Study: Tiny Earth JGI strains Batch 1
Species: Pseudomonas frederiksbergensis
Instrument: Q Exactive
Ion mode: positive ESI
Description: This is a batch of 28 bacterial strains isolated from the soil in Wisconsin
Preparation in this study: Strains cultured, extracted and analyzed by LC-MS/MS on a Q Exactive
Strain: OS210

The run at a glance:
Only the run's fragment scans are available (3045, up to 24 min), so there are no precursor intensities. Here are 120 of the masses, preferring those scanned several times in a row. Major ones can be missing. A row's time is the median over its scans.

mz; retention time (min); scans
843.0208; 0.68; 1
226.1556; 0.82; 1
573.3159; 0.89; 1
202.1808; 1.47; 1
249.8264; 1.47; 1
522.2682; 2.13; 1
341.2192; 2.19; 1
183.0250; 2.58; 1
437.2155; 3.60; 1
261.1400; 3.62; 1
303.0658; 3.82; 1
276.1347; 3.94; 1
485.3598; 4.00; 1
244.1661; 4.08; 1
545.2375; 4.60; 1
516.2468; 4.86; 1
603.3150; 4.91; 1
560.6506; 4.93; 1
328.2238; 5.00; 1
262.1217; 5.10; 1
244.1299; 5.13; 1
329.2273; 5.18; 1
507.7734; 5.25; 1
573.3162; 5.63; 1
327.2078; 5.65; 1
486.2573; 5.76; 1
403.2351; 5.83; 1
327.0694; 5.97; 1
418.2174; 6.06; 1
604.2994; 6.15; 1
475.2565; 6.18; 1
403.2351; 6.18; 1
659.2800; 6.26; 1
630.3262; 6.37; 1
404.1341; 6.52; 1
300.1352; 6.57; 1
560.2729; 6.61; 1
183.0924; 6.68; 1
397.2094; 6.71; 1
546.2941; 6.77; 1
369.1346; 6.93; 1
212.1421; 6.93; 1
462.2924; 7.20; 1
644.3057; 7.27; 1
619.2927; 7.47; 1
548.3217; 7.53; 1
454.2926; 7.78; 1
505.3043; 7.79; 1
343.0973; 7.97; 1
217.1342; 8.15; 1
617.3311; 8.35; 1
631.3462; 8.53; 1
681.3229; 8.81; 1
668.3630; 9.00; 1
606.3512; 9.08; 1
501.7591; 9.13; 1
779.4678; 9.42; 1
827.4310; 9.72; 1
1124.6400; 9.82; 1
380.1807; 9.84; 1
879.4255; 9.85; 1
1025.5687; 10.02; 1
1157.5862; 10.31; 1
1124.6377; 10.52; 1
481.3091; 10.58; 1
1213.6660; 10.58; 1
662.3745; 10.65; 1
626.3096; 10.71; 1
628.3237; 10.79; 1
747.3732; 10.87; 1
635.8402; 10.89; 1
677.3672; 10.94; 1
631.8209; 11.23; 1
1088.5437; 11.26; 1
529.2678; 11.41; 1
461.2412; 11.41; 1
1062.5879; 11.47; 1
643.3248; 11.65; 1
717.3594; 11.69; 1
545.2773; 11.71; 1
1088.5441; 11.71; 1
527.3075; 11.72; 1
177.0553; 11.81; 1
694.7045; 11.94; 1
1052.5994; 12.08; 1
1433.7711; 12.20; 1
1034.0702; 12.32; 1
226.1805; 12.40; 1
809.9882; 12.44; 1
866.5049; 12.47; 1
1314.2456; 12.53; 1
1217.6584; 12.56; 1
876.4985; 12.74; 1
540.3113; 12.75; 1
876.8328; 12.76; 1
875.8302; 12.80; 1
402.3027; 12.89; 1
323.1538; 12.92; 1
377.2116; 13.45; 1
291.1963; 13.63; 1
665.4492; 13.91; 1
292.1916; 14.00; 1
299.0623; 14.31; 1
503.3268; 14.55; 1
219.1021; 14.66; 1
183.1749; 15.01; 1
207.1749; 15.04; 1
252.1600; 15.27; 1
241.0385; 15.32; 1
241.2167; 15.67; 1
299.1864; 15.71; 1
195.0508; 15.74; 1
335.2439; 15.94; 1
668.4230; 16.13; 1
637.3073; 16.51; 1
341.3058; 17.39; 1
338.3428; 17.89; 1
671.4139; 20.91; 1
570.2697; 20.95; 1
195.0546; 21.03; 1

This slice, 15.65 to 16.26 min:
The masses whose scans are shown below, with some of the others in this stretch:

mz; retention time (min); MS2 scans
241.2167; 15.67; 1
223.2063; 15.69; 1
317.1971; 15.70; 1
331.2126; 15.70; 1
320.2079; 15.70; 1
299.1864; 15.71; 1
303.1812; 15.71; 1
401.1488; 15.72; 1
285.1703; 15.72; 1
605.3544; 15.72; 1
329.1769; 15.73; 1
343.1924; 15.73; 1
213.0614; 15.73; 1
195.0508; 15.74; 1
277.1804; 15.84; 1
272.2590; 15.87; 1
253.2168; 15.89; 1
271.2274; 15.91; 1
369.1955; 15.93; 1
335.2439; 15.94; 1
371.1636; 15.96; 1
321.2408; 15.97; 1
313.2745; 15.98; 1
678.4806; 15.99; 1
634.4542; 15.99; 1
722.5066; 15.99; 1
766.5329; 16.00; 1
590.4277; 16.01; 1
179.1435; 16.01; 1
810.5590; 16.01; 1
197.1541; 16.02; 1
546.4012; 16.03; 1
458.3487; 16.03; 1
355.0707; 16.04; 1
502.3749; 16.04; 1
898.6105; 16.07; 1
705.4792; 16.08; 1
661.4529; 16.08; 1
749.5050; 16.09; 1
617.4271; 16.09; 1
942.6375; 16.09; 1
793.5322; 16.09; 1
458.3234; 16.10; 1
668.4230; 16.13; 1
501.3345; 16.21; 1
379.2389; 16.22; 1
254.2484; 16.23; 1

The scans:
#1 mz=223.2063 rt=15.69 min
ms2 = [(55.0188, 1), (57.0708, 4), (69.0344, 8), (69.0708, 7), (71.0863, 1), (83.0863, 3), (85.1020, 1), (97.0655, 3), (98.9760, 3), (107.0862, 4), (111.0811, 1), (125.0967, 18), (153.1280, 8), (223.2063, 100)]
C15H27O+; most likely C15H26O as [M+H]+. No structure assigned. Estimated probability 0.92.
Possible structures for C15H26O [M+H]+ (probability):
- 3-heptyl-5,5-dimethylcyclohex-2-en-1-one, CCCCCCCC1=CC(=O)CC(C)(C)C1, p=0.43
- none of these, p=0.57
Peaks:
- 223.2063 C15H27O+ (precursor)
- 153.1280 C10H17O+
- 125.0967 C8H13O+
- 111.0811 C7H11O+
- 107.0862 C8H11+
- 97.0655 C6H9O+
- 85.1020 C6H13+
- 83.0863 C6H11+
- 71.0863 C5H11+
- 69.0708 C5H9+
- 69.0344 C4H5O+
- 57.0708 C4H9+
- 55.0188 C3H3O+

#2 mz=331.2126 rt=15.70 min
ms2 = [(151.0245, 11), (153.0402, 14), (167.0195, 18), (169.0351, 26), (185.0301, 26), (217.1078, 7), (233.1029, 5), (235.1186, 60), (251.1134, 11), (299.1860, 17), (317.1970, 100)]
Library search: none. Candidate ion formulas, none certain: C17H31O6+, score 0.46. Mass differences fit CH4O to 299.1860.

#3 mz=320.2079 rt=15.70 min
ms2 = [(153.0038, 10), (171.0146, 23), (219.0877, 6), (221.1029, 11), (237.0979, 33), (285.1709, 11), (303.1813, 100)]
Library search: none. Formula: undetermined. Mass differences fit NH3 to 303.1813, H2O + NH3 to 285.1709.

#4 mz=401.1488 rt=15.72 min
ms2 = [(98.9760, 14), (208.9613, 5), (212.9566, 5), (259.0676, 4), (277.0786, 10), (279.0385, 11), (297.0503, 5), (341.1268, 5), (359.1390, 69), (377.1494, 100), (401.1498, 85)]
Reads as metal adduct ion. Estimated probability 0.67.

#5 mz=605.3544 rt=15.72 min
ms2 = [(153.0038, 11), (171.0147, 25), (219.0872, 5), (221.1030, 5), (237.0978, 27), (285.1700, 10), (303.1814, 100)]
The ion at 303.1814 would be the monomer if this is a proton-bound dimer. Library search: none. Candidate ion formulas, none certain: C30H53O12+, score 0.84. If right, neutral C30H52O12, [M+H]+. Assuming C30H53O12+: assigned ions: 303.1814 C15H27O6+, 285.1700 C15H25O5+, 237.0978 C9H17O7+, 221.1030 C9H17O6+, 219.0872 C9H15O6+.

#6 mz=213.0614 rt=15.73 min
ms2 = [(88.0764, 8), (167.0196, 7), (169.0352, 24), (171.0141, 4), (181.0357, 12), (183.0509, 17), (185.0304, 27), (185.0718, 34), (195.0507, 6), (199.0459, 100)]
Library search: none. Formula: undetermined. Mass differences fit C2H4 to 185.0304, CH2O to 183.0509, CH4O to 181.0357.

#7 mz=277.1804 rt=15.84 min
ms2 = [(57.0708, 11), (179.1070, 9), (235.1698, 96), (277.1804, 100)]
Tentatively (2,6-ditert-butyl-4-formylphenyl) acetate, CC(=O)Oc1c(C(C)(C)C)cc(C=O)cc1C(C)(C)C or a related isomer (C17H24O3, [M+H]+). Estimated probability 0.51.
Possible structures for C17H24O3 [M+H]+ (probability):
- (2,6-ditert-butyl-4-formylphenyl) acetate, CC(=O)Oc1c(C(C)(C)C)cc(C=O)cc1C(C)(C)C, p=0.35
- (2,4-ditert-butyl-6-formylphenyl) acetate, CC(=O)Oc1c(C=O)cc(C(C)(C)C)cc1C(C)(C)C, p=0.05
- (3,6-ditert-butyl-2-formylphenyl) acetate, CC(=O)Oc1c(C(C)(C)C)ccc(C(C)(C)C)c1C=O, p=0.03
- CC(=O)OC=C1C=C(C(C)(C)C)C(=O)C(C(C)(C)C)=C1, p=0.03
- none of these, p=0.54
Peaks:
- 277.1804 C17H25O3+ (precursor)
- 235.1698 C15H23O2+
- 179.1070 C11H15O2+
- 57.0708 C4H9+

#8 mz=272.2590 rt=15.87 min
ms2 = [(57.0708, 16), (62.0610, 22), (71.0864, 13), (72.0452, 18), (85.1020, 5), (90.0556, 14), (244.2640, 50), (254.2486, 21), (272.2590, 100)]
NAE 14:0, C16H33NO2, [M+H]+; N-acylethanolamine by its class-specific fragments. The spectrum gives chain length, not branching or attachment site.
Peaks:
- 272.2590 C16H34NO2+ (precursor)
- 254.2486 C16H32NO+
- 244.2640 C15H34NO+
- 90.0556 C3H8NO2+
- 85.1020 C6H13+
- 72.0452 C3H6NO+
- 71.0864 C5H11+
- 62.0610 C2H8NO+
- 57.0708 C4H9+

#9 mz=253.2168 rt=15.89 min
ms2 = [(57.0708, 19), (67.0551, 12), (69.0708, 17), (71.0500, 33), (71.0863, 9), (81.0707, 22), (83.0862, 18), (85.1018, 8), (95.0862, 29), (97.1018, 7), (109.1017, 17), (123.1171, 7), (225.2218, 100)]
The ion is C16H29O2+. Estimated probability 1.00. Class: Fatty Acyls.
Peaks:
- 225.2218 C15H29O+
- 123.1171 C9H15+
- 109.1017 C8H13+
- 97.1018 C7H13+
- 95.0862 C7H11+
- 85.1018 C6H13+
- 83.0862 C6H11+
- 81.0707 C6H9+
- 71.0863 C5H11+
- 71.0500 C4H7O+
- 69.0708 C5H9+
- 67.0551 C5H7+
- 57.0708 C4H9+

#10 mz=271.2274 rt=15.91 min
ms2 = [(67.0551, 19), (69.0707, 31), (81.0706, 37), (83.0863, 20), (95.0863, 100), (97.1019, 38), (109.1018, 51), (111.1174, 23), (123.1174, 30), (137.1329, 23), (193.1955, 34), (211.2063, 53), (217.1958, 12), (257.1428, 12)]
C16H31O3+; most likely C16H30O3 as [M+H]+. No structure assigned. Estimated probability 0.80.
Peaks:
- 217.1958 C16H25+
- 211.2063 C14H27O+
- 193.1955 C14H25+
- 137.1329 C10H17+
- 123.1174 C9H15+
- 111.1174 C8H15+
- 109.1018 C8H13+
- 97.1019 C7H13+
- 95.0863 C7H11+
- 83.0863 C6H11+
- 81.0706 C6H9+
- 69.0707 C5H9+
- 67.0551 C5H7+

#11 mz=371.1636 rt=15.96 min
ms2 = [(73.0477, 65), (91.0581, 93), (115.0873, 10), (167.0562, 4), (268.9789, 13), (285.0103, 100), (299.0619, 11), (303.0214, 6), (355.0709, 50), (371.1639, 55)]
Reads as siloxane background ion. Estimated probability 0.95.

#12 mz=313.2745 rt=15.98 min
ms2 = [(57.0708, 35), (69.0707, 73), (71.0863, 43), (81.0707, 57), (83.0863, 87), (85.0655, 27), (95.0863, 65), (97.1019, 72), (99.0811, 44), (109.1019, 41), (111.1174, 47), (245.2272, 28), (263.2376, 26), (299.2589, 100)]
C19H37O3+; most likely C19H36O3 as [M+H]+. No structure assigned. Estimated probability 0.72. Class: Fatty Acyls.
Peaks:
- 299.2589 C18H35O3+
- 263.2376 C18H31O+
- 245.2272 C18H29+
- 111.1174 C8H15+
- 109.1019 C8H13+
- 99.0811 C6H11O+
- 97.1019 C7H13+
- 95.0863 C7H11+
- 85.0655 C5H9O+
- 83.0863 C6H11+
- 81.0707 C6H9+
- 71.0863 C5H11+
- 69.0707 C5H9+
- 57.0708 C4H9+

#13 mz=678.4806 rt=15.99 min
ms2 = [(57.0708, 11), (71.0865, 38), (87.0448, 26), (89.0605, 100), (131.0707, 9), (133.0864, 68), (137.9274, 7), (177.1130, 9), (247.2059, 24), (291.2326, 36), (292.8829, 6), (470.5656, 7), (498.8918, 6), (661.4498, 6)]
C35H68NO11+; most likely C35H64O11 as [M+NH4]+. No structure assigned. Estimated probability 0.95.
Possible structures for C35H64O11 [M+NH4]+ (probability):
- CCCCCCCCCc1ccc(OCCOCCOCCOCCOCCOCCOCCOCCOCCOCCO)cc1, p=0.29
- CCCCCCC(C)(C)c1ccc(OCCOCCOCCOCCOCCOCCOCCOCCOCCOCCO)cc1, p=0.14
- CC(C)C(C)CC(C)(C)c1ccc(OCCOCCOCCOCCOCCOCCOCCOCCOCCOCCO)cc1, p=0.06
- CC(C)CCCCCCc1ccc(OCCOCCOCCOCCOCCOCCOCCOCCOCCOCCO)cc1, p=0.03
- none of these, p=0.48
Peaks:
- 291.2326 C19H31O2+
- 247.2059 C17H27O+
- 177.1130 C8H17O4+
- 133.0864 C6H13O3+
- 131.0707 C6H11O3+
- 89.0605 C4H9O2+
- 87.0448 C4H7O2+
- 71.0865 C5H11+
- 57.0708 C4H9+

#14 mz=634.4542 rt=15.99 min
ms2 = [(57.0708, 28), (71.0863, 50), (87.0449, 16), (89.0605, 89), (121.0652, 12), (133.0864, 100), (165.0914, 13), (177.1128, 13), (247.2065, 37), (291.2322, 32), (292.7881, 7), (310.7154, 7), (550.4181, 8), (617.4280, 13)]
[M+NH4]+ of C33H60O10; best candidate, uncertain: Nonoxynol-9, CCCCCCCCCc1ccc(OCCOCCOCCOCCOCCOCCOCCOCCOCCO)cc1. Estimated probability 0.52.
Possible structures for C33H60O10 [M+NH4]+ (probability):
- Nonoxynol-9, CCCCCCCCCc1ccc(OCCOCCOCCOCCOCCOCCOCCOCCOCCO)cc1, p=0.52
- CCCCCCC(C)(C)c1ccc(OCCOCCOCCOCCOCCOCCOCCOCCOCCO)cc1, p=0.08
- CCC(C)CC(C)(CC)c1ccc(OCCOCCOCCOCCOCCOCCOCCOCCOCCO)cc1, p=0.06
- CCC(C)CCC(CC)c1ccc(OCCOCCOCCOCCOCCOCCOCCOCCOCCO)cc1, p=0.06
- none of these, p=0.28
Peaks:
- 617.4280 C33H61O10+
- 291.2322 C19H31O2+
- 247.2065 C17H27O+
- 177.1128 C8H17O4+
- 165.0914 C10H13O2+
- 133.0864 C6H13O3+
- 121.0652 C8H9O+
- 89.0605 C4H9O2+
- 87.0449 C4H7O2+
- 71.0863 C5H11+
- 57.0708 C4H9+

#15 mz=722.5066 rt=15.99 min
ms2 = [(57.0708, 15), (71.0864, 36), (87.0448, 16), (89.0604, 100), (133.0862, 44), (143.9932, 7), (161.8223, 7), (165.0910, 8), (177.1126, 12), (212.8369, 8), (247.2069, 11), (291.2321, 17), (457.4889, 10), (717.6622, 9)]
Tentatively CCCCCCCCCc1ccc(OCCOCCOCCOCCOCCOCCOCCOCCOCCOCCOCCO)cc1 or a related isomer (C37H68O12, [M+NH4]+). Estimated probability 0.52.
Possible structures for C37H68O12 [M+NH4]+ (probability):
- CCCCCCCCCc1ccc(OCCOCCOCCOCCOCCOCCOCCOCCOCCOCCOCCO)cc1, p=0.33
- CCCCCCC(C)(C)c1ccc(OCCOCCOCCOCCOCCOCCOCCOCCOCCOCCOCCO)cc1, p=0.11
- CCC(C)CCC(CC)c1ccc(OCCOCCOCCOCCOCCOCCOCCOCCOCCOCCOCCO)cc1, p=0.06
- none of these, p=0.50
Peaks:
- 291.2321 C19H31O2+
- 247.2069 C17H27O+
- 177.1126 C8H17O4+
- 165.0910 C10H13O2+
- 133.0862 C6H13O3+
- 89.0604 C4H9O2+
- 87.0448 C4H7O2+
- 71.0864 C5H11+
- 57.0708 C4H9+

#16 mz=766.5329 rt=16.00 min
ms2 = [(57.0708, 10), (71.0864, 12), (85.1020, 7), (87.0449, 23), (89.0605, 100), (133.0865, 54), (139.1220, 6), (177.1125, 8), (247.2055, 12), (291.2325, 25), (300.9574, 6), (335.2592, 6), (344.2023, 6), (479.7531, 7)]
Tentatively CCCCCCCCCc1ccc(OCCOCCOCCOCCOCCOCCOCCOCCOCCOCCOCCOCCO)cc1 or a related isomer (C39H72O13, [M+NH4]+). Estimated probability 0.53.
Possible structures for C39H72O13 [M+NH4]+ (probability):
- CCCCCCCCCc1ccc(OCCOCCOCCOCCOCCOCCOCCOCCOCCOCCOCCOCCO)cc1, p=0.34
- CCCCCCC(C)(C)c1ccc(OCCOCCOCCOCCOCCOCCOCCOCCOCCOCCOCCOCCO)cc1, p=0.10
- CCC(C)CCC(CC)c1ccc(OCCOCCOCCOCCOCCOCCOCCOCCOCCOCCOCCOCCO)cc1, p=0.06
- CCCCC(CCCC)c1ccc(OCCOCCOCCOCCOCCOCCOCCOCCOCCOCCOCCOCCO)cc1, p=0.03
- none of these, p=0.47
Peaks:
- 344.2023 C24H26NO+
- 335.2592 C21H35O3+
- 291.2325 C19H31O2+
- 177.1125 C8H17O4+
- 133.0865 C6H13O3+
- 89.0605 C4H9O2+
- 87.0449 C4H7O2+
- 85.1020 C6H13+
- 71.0864 C5H11+
- 57.0708 C4H9+

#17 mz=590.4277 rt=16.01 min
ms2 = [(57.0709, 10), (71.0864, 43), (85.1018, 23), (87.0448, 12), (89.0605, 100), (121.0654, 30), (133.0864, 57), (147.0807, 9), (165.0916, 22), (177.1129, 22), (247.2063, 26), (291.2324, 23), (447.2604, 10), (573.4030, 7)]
Tentatively CCCCCCCCCc1ccc(OCCOCCOCCOCCOCCOCCOCCOCCO)cc1 or a related isomer (C31H56O9, [M+NH4]+). Estimated probability 0.53.
Possible structures for C31H56O9 [M+NH4]+ (probability):
- CCCCCCCCCc1ccc(OCCOCCOCCOCCOCCOCCOCCOCCO)cc1, p=0.42
- CCCCCCC(C)(C)c1ccc(OCCOCCOCCOCCOCCOCCOCCOCCO)cc1, p=0.07
- CCC(C)CCC(CC)c1ccc(OCCOCCOCCOCCOCCOCCOCCOCCO)cc1, p=0.03
- none of these, p=0.48
Peaks:
- 573.4030 C31H57O9+
- 447.2604 C22H39O9+
- 291.2324 C19H31O2+
- 247.2063 C17H27O+
- 165.0916 C10H13O2+
- 147.0807 C10H11O+
- 121.0654 C8H9O+
- 87.0448 C4H7O2+
- 85.1018 C6H13+
- 71.0864 C5H11+
- 57.0709 C4H9+

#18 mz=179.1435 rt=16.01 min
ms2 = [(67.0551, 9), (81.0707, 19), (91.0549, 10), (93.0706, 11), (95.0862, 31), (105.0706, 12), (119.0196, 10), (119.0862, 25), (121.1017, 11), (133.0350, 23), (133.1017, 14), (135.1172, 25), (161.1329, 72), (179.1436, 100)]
The ion is C12H19O+. May be an in-source fragment. Estimated probability 1.00.
Peaks:
- 179.1436 C12H19O+ (precursor)
- 161.1329 C12H17+
- 135.1172 C10H15+
- 133.1017 C10H13+
- 121.1017 C9H13+
- 119.0862 C9H11+
- 105.0706 C8H9+
- 95.0862 C7H11+
- 93.0706 C7H9+
- 91.0549 C7H7+
- 81.0707 C6H9+
- 67.0551 C5H7+

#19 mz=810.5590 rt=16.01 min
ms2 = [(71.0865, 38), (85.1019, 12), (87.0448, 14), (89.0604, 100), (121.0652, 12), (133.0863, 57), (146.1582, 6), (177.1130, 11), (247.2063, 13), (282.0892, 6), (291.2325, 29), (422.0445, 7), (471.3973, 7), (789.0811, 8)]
C41H80NO14+; most likely C41H76O14 as [M+NH4]+. No structure assigned. Estimated probability 0.92. Class: Phenol ethers.
Possible structures for C41H76O14 [M+NH4]+ (probability):
- CCCCCCCCCc1ccc(OCCOCCOCCOCCOCCOCCOCCOCCOCCOCCOCCOCCOCCO)cc1, p=0.46
- CCCCCCC(C)(C)c1ccc(OCCOCCOCCOCCOCCOCCOCCOCCOCCOCCOCCOCCOCCO)cc1, p=0.07
- CCC(C)CCC(CC)c1ccc(OCCOCCOCCOCCOCCOCCOCCOCCOCCOCCOCCOCCOCCO)cc1, p=0.05
- CCCCCC(C)(CC)c1ccc(OCCOCCOCCOCCOCCOCCOCCOCCOCCOCCOCCOCCOCCO)cc1, p=0.04
- none of these, p=0.38
Peaks:
- 291.2325 C19H31O2+
- 247.2063 C17H27O+
- 177.1130 C8H17O4+
- 133.0863 C6H13O3+
- 121.0652 C8H9O+
- 89.0604 C4H9O2+
- 87.0448 C4H7O2+
- 85.1019 C6H13+
- 71.0865 C5H11+

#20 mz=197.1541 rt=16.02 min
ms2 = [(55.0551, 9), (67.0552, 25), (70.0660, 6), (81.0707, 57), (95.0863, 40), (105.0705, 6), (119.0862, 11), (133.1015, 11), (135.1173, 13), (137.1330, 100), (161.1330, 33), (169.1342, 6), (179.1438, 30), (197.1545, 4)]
The ion is C12H21O2+. Estimated probability 1.00.
Peaks:
- 197.1545 C12H21O2+ (precursor)
- 179.1438 C12H19O+
- 161.1330 C12H17+
- 137.1330 C10H17+
- 135.1173 C10H15+
- 133.1015 C10H13+
- 119.0862 C9H11+
- 105.0705 C8H9+
- 95.0863 C7H11+
- 81.0707 C6H9+
- 67.0552 C5H7+
- 55.0551 C4H7+

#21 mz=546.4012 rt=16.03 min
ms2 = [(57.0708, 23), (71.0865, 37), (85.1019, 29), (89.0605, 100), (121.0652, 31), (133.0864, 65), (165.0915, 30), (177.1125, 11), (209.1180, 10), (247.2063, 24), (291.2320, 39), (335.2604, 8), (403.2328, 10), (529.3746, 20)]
[M+NH4]+ of C29H52O8; best candidate, uncertain: CCCCCCCCCc1ccc(OCCOCCOCCOCCOCCOCCOCCO)cc1. Estimated probability 0.54.
Possible structures for C29H52O8 [M+NH4]+ (probability):
- CCCCCCCCCc1ccc(OCCOCCOCCOCCOCCOCCOCCO)cc1, p=0.54
- CCCCCCC(C)(C)c1ccc(OCCOCCOCCOCCOCCOCCOCCO)cc1, p=0.09
- CCC(C)CCC(CC)c1ccc(OCCOCCOCCOCCOCCOCCOCCO)cc1, p=0.04
- none of these, p=0.33
Peaks:
- 529.3746 C29H53O8+
- 291.2320 C19H31O2+
- 247.2063 C17H27O+
- 209.1180 C12H17O3+
- 165.0915 C10H13O2+
- 121.0652 C8H9O+
- 85.1019 C6H13+
- 71.0865 C5H11+
- 57.0708 C4H9+

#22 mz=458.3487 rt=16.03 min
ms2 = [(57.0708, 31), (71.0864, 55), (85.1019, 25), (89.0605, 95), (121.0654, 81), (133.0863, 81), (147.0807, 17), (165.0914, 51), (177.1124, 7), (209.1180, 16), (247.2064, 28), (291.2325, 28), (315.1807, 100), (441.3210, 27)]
C25H48NO6+; most likely C25H44O6 as [M+NH4]+. No structure assigned. Estimated probability 0.98.
Possible structures for C25H44O6 [M+NH4]+ (probability):
- CCCCCCC(C)(C)c1ccc(OCCOCCOCCOCCOCCO)cc1, p=0.28
- CCCCCCCCCc1ccc(OCCOCCOCCOCCOCCO)cc1, p=0.14
- none of these, p=0.58
Peaks:
- 315.1807 C16H27O6+
- 247.2064 C17H27O+
- 209.1180 C12H17O3+
- 165.0914 C10H13O2+
- 147.0807 C10H11O+
- 121.0654 C8H9O+
- 85.1019 C6H13+
- 71.0864 C5H11+
- 57.0708 C4H9+

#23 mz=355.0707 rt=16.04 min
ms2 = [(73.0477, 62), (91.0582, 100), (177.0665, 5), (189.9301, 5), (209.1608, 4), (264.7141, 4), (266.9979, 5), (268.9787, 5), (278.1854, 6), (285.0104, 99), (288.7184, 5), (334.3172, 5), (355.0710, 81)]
Reads as siloxane background ion. Estimated probability 0.95.

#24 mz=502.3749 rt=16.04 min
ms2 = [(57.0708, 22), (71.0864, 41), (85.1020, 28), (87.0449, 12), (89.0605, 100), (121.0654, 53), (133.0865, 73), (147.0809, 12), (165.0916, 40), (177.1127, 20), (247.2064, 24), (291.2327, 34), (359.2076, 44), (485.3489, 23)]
C27H52NO7+; most likely C27H48O7 as [M+NH4]+. No structure assigned. Estimated probability 0.98. Class: Benzene and substituted derivatives.
Possible structures for C27H48O7 [M+NH4]+ (probability):
- CCCCCCC(C)(C)c1ccc(OCCOCCOCCOCCOCCOCCO)cc1, p=0.21
- CCCCCCCCCc1ccc(OCCOCCOCCOCCOCCOCCO)cc1, p=0.14
- none of these, p=0.65
Peaks:
- 485.3489 C27H49O7+
- 359.2076 C18H31O7+
- 247.2064 C17H27O+
- 165.0916 C10H13O2+
- 147.0809 C10H11O+
- 121.0654 C8H9O+
- 87.0449 C4H7O2+
- 85.1020 C6H13+
- 71.0864 C5H11+
- 57.0708 C4H9+

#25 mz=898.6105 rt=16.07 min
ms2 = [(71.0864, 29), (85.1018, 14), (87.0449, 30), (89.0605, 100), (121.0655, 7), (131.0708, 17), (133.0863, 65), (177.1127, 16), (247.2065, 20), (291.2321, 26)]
Tentatively CCCCCCCCCc1ccc(OCCOCCOCCOCCOCCOCCOCCOCCOCCOCCOCCOCCOCCOCCOCCO)cc1 or a related isomer (C45H84O16, [M+NH4]+). Estimated probability 0.52. Class: Phenol ethers.
Possible structures for C45H84O16 [M+NH4]+ (probability):
- CCCCCCCCCc1ccc(OCCOCCOCCOCCOCCOCCOCCOCCOCCOCCOCCOCCOCCOCCOCCO)cc1, p=0.38
- CCCCCCCCCc1ccccc1OCCOCCOCCOCCOCCOCCOCCOCCOCCOCCOCCOCCOCCOCCOCCO, p=0.06
- CCC(C)CCC(CC)c1ccc(OCCOCCOCCOCCOCCOCCOCCOCCOCCOCCOCCOCCOCCOCCOCCO)cc1, p=0.04
- CCCCCCC(C)(C)c1ccc(OCCOCCOCCOCCOCCOCCOCCOCCOCCOCCOCCOCCOCCOCCOCCO)cc1, p=0.04
- CCCCCC(C)(CC)c1ccc(OCCOCCOCCOCCOCCOCCOCCOCCOCCOCCOCCOCCOCCOCCOCCO)cc1, p=0.03
- none of these, p=0.45
Peaks:
- 291.2321 C19H31O2+
- 247.2065 C17H27O+
- 177.1127 C8H17O4+
- 133.0863 C6H13O3+
- 131.0708 C6H11O3+
- 121.0655 C8H9O+
- 89.0605 C4H9O2+
- 87.0449 C4H7O2+
- 85.1018 C6H13+
- 71.0864 C5H11+

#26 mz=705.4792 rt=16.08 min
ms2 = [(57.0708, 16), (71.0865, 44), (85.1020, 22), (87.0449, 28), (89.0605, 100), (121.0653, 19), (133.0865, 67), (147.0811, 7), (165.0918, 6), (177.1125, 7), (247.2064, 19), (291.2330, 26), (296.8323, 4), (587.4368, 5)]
Appears at about the same time as scan 15, and the two masses fit one molecule, C37H68O12, as [M+NH4]+ there and [M+H]+ here. Tentatively CCCCCCCCCc1ccc(OCCOCCOCCOCCOCCOCCOCCOCCOCCOCCOCCO)cc1 or a related isomer (C37H68O12, [M+H]+). Estimated probability 0.52.
Possible structures for C37H68O12 [M+H]+ (probability):
- CCCCCCCCCc1ccc(OCCOCCOCCOCCOCCOCCOCCOCCOCCOCCOCCO)cc1, p=0.30
- none of these, p=0.70
Peaks:
- 291.2330 C19H31O2+
- 247.2064 C17H27O+
- 177.1125 C8H17O4+
- 165.0918 C10H13O2+
- 147.0811 C10H11O+
- 133.0865 C6H13O3+
- 121.0653 C8H9O+
- 89.0605 C4H9O2+
- 87.0449 C4H7O2+
- 85.1020 C6H13+
- 71.0865 C5H11+
- 57.0708 C4H9+

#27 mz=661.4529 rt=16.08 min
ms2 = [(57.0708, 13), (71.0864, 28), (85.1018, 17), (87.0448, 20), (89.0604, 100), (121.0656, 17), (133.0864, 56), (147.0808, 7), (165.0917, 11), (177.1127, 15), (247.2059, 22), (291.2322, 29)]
Tentatively CCCCCCCCCc1ccc(OCCOCCOCCOCCOCCOCCOCCOCCOCCOCCO)cc1 or a related isomer (C35H64O11, [M+H]+). Estimated probability 0.52. Class: Phenol ethers.
Possible structures for C35H64O11 [M+H]+ (probability):
- CCCCCCCCCc1ccc(OCCOCCOCCOCCOCCOCCOCCOCCOCCOCCO)cc1, p=0.33
- CC(C)CC(C)CC(C)c1ccc(OCCOCCOCCOCCOCCOCCOCCOCCOCCOCCO)cc1, p=0.08
- CC(C)C(C)CC(C)(C)c1ccc(OCCOCCOCCOCCOCCOCCOCCOCCOCCOCCO)cc1, p=0.06
- CCCCCCC(C)(C)c1ccc(OCCOCCOCCOCCOCCOCCOCCOCCOCCOCCO)cc1, p=0.04
- CCCCCCCCCc1ccccc1OCCOCCOCCOCCOCCOCCOCCOCCOCCOCCO, p=0.03
- none of these, p=0.46
Peaks:
- 291.2322 C19H31O2+
- 247.2059 C17H27O+
- 177.1127 C8H17O4+
- 165.0917 C10H13O2+
- 147.0808 C10H11O+
- 133.0864 C6H13O3+
- 121.0656 C8H9O+
- 89.0604 C4H9O2+
- 87.0448 C4H7O2+
- 85.1018 C6H13+
- 71.0864 C5H11+
- 57.0708 C4H9+

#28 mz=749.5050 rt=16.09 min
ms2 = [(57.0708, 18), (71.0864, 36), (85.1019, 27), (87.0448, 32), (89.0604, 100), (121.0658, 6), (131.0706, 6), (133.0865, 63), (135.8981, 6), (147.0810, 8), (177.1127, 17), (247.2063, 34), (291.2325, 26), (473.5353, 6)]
[M+H]+ of C39H72O13; best candidate, uncertain: CCCCCCCCCc1ccc(OCCOCCOCCOCCOCCOCCOCCOCCOCCOCCOCCOCCO)cc1. Estimated probability 0.64.
Possible structures for C39H72O13 [M+H]+ (probability):
- CCCCCCCCCc1ccc(OCCOCCOCCOCCOCCOCCOCCOCCOCCOCCOCCOCCO)cc1, p=0.64
- none of these, p=0.36
Peaks:
- 291.2325 C19H31O2+
- 247.2063 C17H27O+
- 177.1127 C8H17O4+
- 147.0810 C10H11O+
- 133.0865 C6H13O3+
- 131.0706 C6H11O3+
- 121.0658 C8H9O+
- 89.0604 C4H9O2+
- 87.0448 C4H7O2+
- 85.1019 C6H13+
- 71.0864 C5H11+
- 57.0708 C4H9+

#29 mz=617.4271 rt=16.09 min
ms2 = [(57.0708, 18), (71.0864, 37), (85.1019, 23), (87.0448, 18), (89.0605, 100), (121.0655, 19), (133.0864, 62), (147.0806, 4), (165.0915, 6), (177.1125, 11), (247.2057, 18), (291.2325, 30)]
[M+H]+ of C33H60O10, probably Nonoxynol-9, CCCCCCCCCc1ccc(OCCOCCOCCOCCOCCOCCOCCOCCOCCO)cc1. Estimated probability 0.75. Class: Phenol ethers.
Possible structures for C33H60O10 [M+H]+ (probability):
- Nonoxynol-9, CCCCCCCCCc1ccc(OCCOCCOCCOCCOCCOCCOCCOCCOCCO)cc1, p=0.75
- CCC(C)CC(C)(CC)c1ccc(OCCOCCOCCOCCOCCOCCOCCOCCOCCO)cc1, p=0.04
- none of these, p=0.21
Peaks:
- 291.2325 C19H31O2+ from *CCOCCOc1ccc(CCCCCCCCC)cc1
- 247.2057 C17H27O+ from *CCOc1ccc(CCCCCCCCC)cc1
- 177.1125 C8H17O4+ from *CCOCCOCCOCCO
- 165.0915 C10H13O2+
- 147.0806 C10H11O+
- 133.0864 C6H13O3+ from *CCOCCOCCO
- 121.0655 C8H9O+
- 89.0605 C4H9O2+ from *CCOCCO
- 87.0448 C4H7O2+
- 85.1019 C6H13+ from *CCCCCC
- 71.0864 C5H11+ from *CCCCC
- 57.0708 C4H9+ from *CCCC

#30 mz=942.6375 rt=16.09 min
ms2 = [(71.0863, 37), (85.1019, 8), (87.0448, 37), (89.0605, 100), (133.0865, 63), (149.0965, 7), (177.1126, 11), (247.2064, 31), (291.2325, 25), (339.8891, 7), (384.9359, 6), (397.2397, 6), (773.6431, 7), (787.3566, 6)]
Tentatively CCCCCCCCCc1ccc(OCCOCCOCCOCCOCCOCCOCCOCCOCCOCCOCCOCCOCCOCCOCCOCCO)cc1 or a related isomer (C47H88O17, [M+NH4]+). Estimated probability 0.52.
Possible structures for C47H88O17 [M+NH4]+ (probability):
- CCCCCCCCCc1ccc(OCCOCCOCCOCCOCCOCCOCCOCCOCCOCCOCCOCCOCCOCCOCCOCCO)cc1, p=0.37
- CCCCCCC(C)(C)c1ccc(OCCOCCOCCOCCOCCOCCOCCOCCOCCOCCOCCOCCOCCOCCOCCOCCO)cc1, p=0.07
- CCCCCC(C)(CC)c1ccc(OCCOCCOCCOCCOCCOCCOCCOCCOCCOCCOCCOCCOCCOCCOCCOCCO)cc1, p=0.06
- CCCC(C)(CC(C)C)c1ccc(OCCOCCOCCOCCOCCOCCOCCOCCOCCOCCOCCOCCOCCOCCOCCOCCO)cc1, p=0.06
- none of these, p=0.44
Peaks:
- 397.2397 C25H33O4+
- 291.2325 C19H31O2+
- 247.2064 C17H27O+
- 177.1126 C8H17O4+
- 149.0965 C10H13O+
- 133.0865 C6H13O3+
- 89.0605 C4H9O2+
- 87.0448 C4H7O2+
- 85.1019 C6H13+
- 71.0863 C5H11+

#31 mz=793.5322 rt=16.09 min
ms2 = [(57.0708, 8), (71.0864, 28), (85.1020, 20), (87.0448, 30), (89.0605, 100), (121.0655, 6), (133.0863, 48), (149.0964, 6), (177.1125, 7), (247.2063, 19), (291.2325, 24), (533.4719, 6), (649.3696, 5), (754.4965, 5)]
Comes out with scan 19, and together they fit one molecule, C41H76O14, as [M+NH4]+ there and [M+H]+ here. [M+H]+ of C41H76O14, probably CCCCCCCCCc1ccc(OCCOCCOCCOCCOCCOCCOCCOCCOCCOCCOCCOCCOCCO)cc1. Estimated probability 0.73.
Possible structures for C41H76O14 [M+H]+ (probability):
- CCCCCCCCCc1ccc(OCCOCCOCCOCCOCCOCCOCCOCCOCCOCCOCCOCCOCCO)cc1, p=0.73
- none of these, p=0.27
Peaks:
- 291.2325 C19H31O2+ from *CCOCCOc1ccc(CCCCCCCCC)cc1
- 247.2063 C17H27O+ from *CCOc1ccc(CCCCCCCCC)cc1
- 177.1125 C8H17O4+ from *CCOCCOCCOCCO
- 149.0964 C10H13O+
- 133.0863 C6H13O3+ from *CCOCCOCCO
- 121.0655 C8H9O+
- 89.0605 C4H9O2+ from *CCOCCO
- 87.0448 C4H7O2+
- 85.1020 C6H13+ from *CCCCCC
- 71.0864 C5H11+ from *CCCCC
- 57.0708 C4H9+ from *CCCC

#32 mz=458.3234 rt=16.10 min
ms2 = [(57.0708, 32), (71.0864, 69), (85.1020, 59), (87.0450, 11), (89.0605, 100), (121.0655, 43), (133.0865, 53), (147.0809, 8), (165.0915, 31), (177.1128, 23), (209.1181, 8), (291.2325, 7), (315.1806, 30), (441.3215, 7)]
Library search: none. Formula: undetermined. Small ions: 165.0915 C10H13O2+, 133.0865 C6H13O3+, 121.0655 C8H9O+, 89.0605 C4H9O2+, 85.1020 C6H13+.

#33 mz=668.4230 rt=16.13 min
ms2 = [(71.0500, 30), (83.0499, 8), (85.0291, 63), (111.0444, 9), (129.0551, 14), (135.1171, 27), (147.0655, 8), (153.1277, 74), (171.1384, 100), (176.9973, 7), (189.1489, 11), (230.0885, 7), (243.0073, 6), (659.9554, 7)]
Tentatively Rha-Rha-C10-C10, CCCCCCCC(CC(=O)O)OC(=O)CC(CCCCCCC)OC1OC(C)C(O)C(O)C1OC1OC(C)C(O)C(O)C1O or a related isomer (C32H58O13, [M+NH4]+). Estimated probability 0.52.
Possible structures for C32H58O13 [M+NH4]+ (probability):
- Rha-Rha-C10-C10, CCCCCCCC(CC(=O)O)OC(=O)CC(CCCCCCC)OC1OC(C)C(O)C(O)C1OC1OC(C)C(O)C(O)C1O, p=0.26
- CCCCCCCC(CC(=O)O)OC(=O)CC(CCCCCCC)OC1OC(C)C(O)C(OC2OC(C)C(O)C(O)C2O)C1O, p=0.15
- none of these, p=0.59
Peaks:
- 230.0885 C6H16NO8+
- 189.1489 C10H21O3+
- 171.1384 C10H19O2+
- 153.1277 C10H17O+
- 147.0655 C6H11O4+
- 135.1171 C10H15+
- 129.0551 C6H9O3+
- 111.0444 C6H7O2+
- 85.0291 C4H5O2+
- 83.0499 C5H7O+
- 71.0500 C4H7O+

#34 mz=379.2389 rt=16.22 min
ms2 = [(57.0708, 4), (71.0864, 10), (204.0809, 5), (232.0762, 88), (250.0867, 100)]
C24H27NO2, seen as [M+NH4]+; assigned to Octocrylene, CCCCC(CC)COC(=O)C(C#N)=C(c1ccccc1)c1ccccc1. Estimated probability 0.96.
Possible structures for C24H27NO2 [M+NH4]+ (probability):
- Octocrylene, CCCCC(CC)COC(=O)C(C#N)=C(c1ccccc1)c1ccccc1, p=0.96
- none of these, p=0.04
Peaks:
- 250.0867 C16H12NO2+ from *OC(=O)C(C#N)=C(c1ccccc1)c1ccccc1
- 204.0809 C15H10N+ from *C(C#N)=C(c1ccccc1)c1ccccc1
- 71.0864 C5H11+
- 57.0708 C4H9+ from *CCCC

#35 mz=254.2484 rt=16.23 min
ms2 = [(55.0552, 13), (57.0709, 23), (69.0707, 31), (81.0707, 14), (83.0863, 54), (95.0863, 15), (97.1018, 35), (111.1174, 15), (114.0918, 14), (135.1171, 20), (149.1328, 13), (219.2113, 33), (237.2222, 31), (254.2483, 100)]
C16H32NO+; most likely C16H31NO as [M+H]+. No structure assigned. Estimated probability 0.78.
Peaks:
- 254.2483 C16H32NO+ (precursor)
- 237.2222 C16H29O+
- 219.2113 C16H27+
- 135.1171 C10H15+
- 114.0918 C6H12NO+
- 111.1174 C8H15+
- 97.1018 C7H13+
- 95.0863 C7H11+
- 83.0863 C6H11+
- 81.0707 C6H9+
- 69.0707 C5H9+
- 57.0709 C4H9+
- 55.0552 C4H7+

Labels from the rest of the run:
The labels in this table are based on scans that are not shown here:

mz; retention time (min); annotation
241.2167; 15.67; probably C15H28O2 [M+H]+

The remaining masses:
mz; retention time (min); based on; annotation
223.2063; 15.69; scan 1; probably C15H26O [M+H]+
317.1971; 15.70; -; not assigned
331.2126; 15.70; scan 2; not assigned
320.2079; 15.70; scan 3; not assigned
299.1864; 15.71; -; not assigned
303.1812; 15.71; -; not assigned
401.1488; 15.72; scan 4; probably a metal adduct ion
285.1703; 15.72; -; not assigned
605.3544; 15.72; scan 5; not assigned
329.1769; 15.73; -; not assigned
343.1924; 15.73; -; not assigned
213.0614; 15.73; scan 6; not assigned
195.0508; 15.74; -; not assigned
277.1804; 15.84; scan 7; tentatively (2,6-ditert-butyl-4-formylphenyl) acetate or an isomer, C17H24O3 [M+H]+, usually a lab contaminant
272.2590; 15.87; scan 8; NAE 14:0, C16H33NO2 [M+H]+
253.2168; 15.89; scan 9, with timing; probably [M+H-H2O]+ of the molecule that gives 271.2274 (C16H30O3)
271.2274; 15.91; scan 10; probably C16H30O3 [M+H]+
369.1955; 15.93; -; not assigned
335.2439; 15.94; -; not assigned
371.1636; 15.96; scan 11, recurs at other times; probably a siloxane background ion (perhaps background, or a peak's tail)
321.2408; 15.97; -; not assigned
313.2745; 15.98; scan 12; probably C19H36O3 [M+H]+
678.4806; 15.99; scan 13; probably C35H64O11 [M+NH4]+, in a PEG-type series, so probably a contaminant
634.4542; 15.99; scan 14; tentatively Nonoxynol-9, C33H60O10 [M+NH4]+, usually a lab contaminant
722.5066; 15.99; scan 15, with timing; probably [M+NH4]+ of the molecule that gives 705.4792 (C37H68O12), usually a lab contaminant
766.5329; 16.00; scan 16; tentatively CCCCCCCCCc1ccc(OCCOCCOCCOCCOCCOCCOCCOCCOCCOCCOCCOCCO)cc1 or an isomer, C39H72O13 [M+NH4]+, usually a lab contaminant
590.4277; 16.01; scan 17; tentatively CCCCCCCCCc1ccc(OCCOCCOCCOCCOCCOCCOCCOCCO)cc1 or an isomer, C31H56O9 [M+NH4]+, usually a lab contaminant
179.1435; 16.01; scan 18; C12H19O+
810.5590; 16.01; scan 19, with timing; probably [M+NH4]+ of the molecule that gives 793.5322 (C41H76O14), usually a lab contaminant
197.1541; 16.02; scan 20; C12H21O2+
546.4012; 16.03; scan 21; tentatively CCCCCCCCCc1ccc(OCCOCCOCCOCCOCCOCCOCCO)cc1, C29H52O8 [M+NH4]+, usually a lab contaminant
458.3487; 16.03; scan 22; probably C25H44O6 [M+NH4]+, in a PEG-type series, so probably a contaminant
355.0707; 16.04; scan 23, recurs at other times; probably a siloxane background ion (perhaps background, or a peak's tail)
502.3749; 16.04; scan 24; probably C27H48O7 [M+NH4]+, in a PEG-type series, so probably a contaminant
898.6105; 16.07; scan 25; tentatively CCCCCCCCCc1ccc(OCCOCCOCCOCCOCCOCCOCCOCCOCCOCCOCCOCCOCCOCCOCCO)cc1 or an isomer, C45H84O16 [M+NH4]+, usually a lab contaminant
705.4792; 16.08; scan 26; tentatively CCCCCCCCCc1ccc(OCCOCCOCCOCCOCCOCCOCCOCCOCCOCCOCCO)cc1 or an isomer, C37H68O12 [M+H]+, usually a lab contaminant
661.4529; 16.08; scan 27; tentatively CCCCCCCCCc1ccc(OCCOCCOCCOCCOCCOCCOCCOCCOCCOCCO)cc1 or an isomer, C35H64O11 [M+H]+, usually a lab contaminant
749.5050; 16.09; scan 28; tentatively CCCCCCCCCc1ccc(OCCOCCOCCOCCOCCOCCOCCOCCOCCOCCOCCOCCO)cc1, C39H72O13 [M+H]+, usually a lab contaminant
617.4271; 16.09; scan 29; likely Nonoxynol-9, C33H60O10 [M+H]+, usually a lab contaminant
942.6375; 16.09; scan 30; tentatively CCCCCCCCCc1ccc(OCCOCCOCCOCCOCCOCCOCCOCCOCCOCCOCCOCCOCCOCCOCCOCCO)cc1 or an isomer, C47H88O17 [M+NH4]+, usually a lab contaminant
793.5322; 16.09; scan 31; likely CCCCCCCCCc1ccc(OCCOCCOCCOCCOCCOCCOCCOCCOCCOCCOCCOCCOCCO)cc1, C41H76O14 [M+H]+, usually a lab contaminant
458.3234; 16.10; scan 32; not assigned
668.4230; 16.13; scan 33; tentatively Rha-Rha-C10-C10 or an isomer, C32H58O13 [M+NH4]+
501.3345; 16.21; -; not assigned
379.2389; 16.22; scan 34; Octocrylene, C24H27NO2 [M+NH4]+, usually a lab contaminant
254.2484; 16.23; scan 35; probably C16H31NO [M+H]+

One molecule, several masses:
- At 15.91 min, 2 masses probably come from one molecule, C16H30O3: 271.2274 [M+H]+ and 253.2168 [M+H-H2O]+.
- At 16.08 min, 2 masses probably come from one molecule, tentatively CCCCCCCCCc1ccc(OCCOCCOCCOCCOCCOCCOCCOCCOCCOCCOCCO)cc1 or an isomer (C37H68O12), usually a lab contaminant: 705.4792 [M+H]+ and 722.5066 [M+NH4]+.
- At 16.09 min, 2 masses probably come from one molecule, likely CCCCCCCCCc1ccc(OCCOCCOCCOCCOCCOCCOCCOCCOCCOCCOCCOCCOCCO)cc1 (C41H76O14), usually a lab contaminant: 793.5322 [M+H]+ and 810.5590 [M+NH4]+.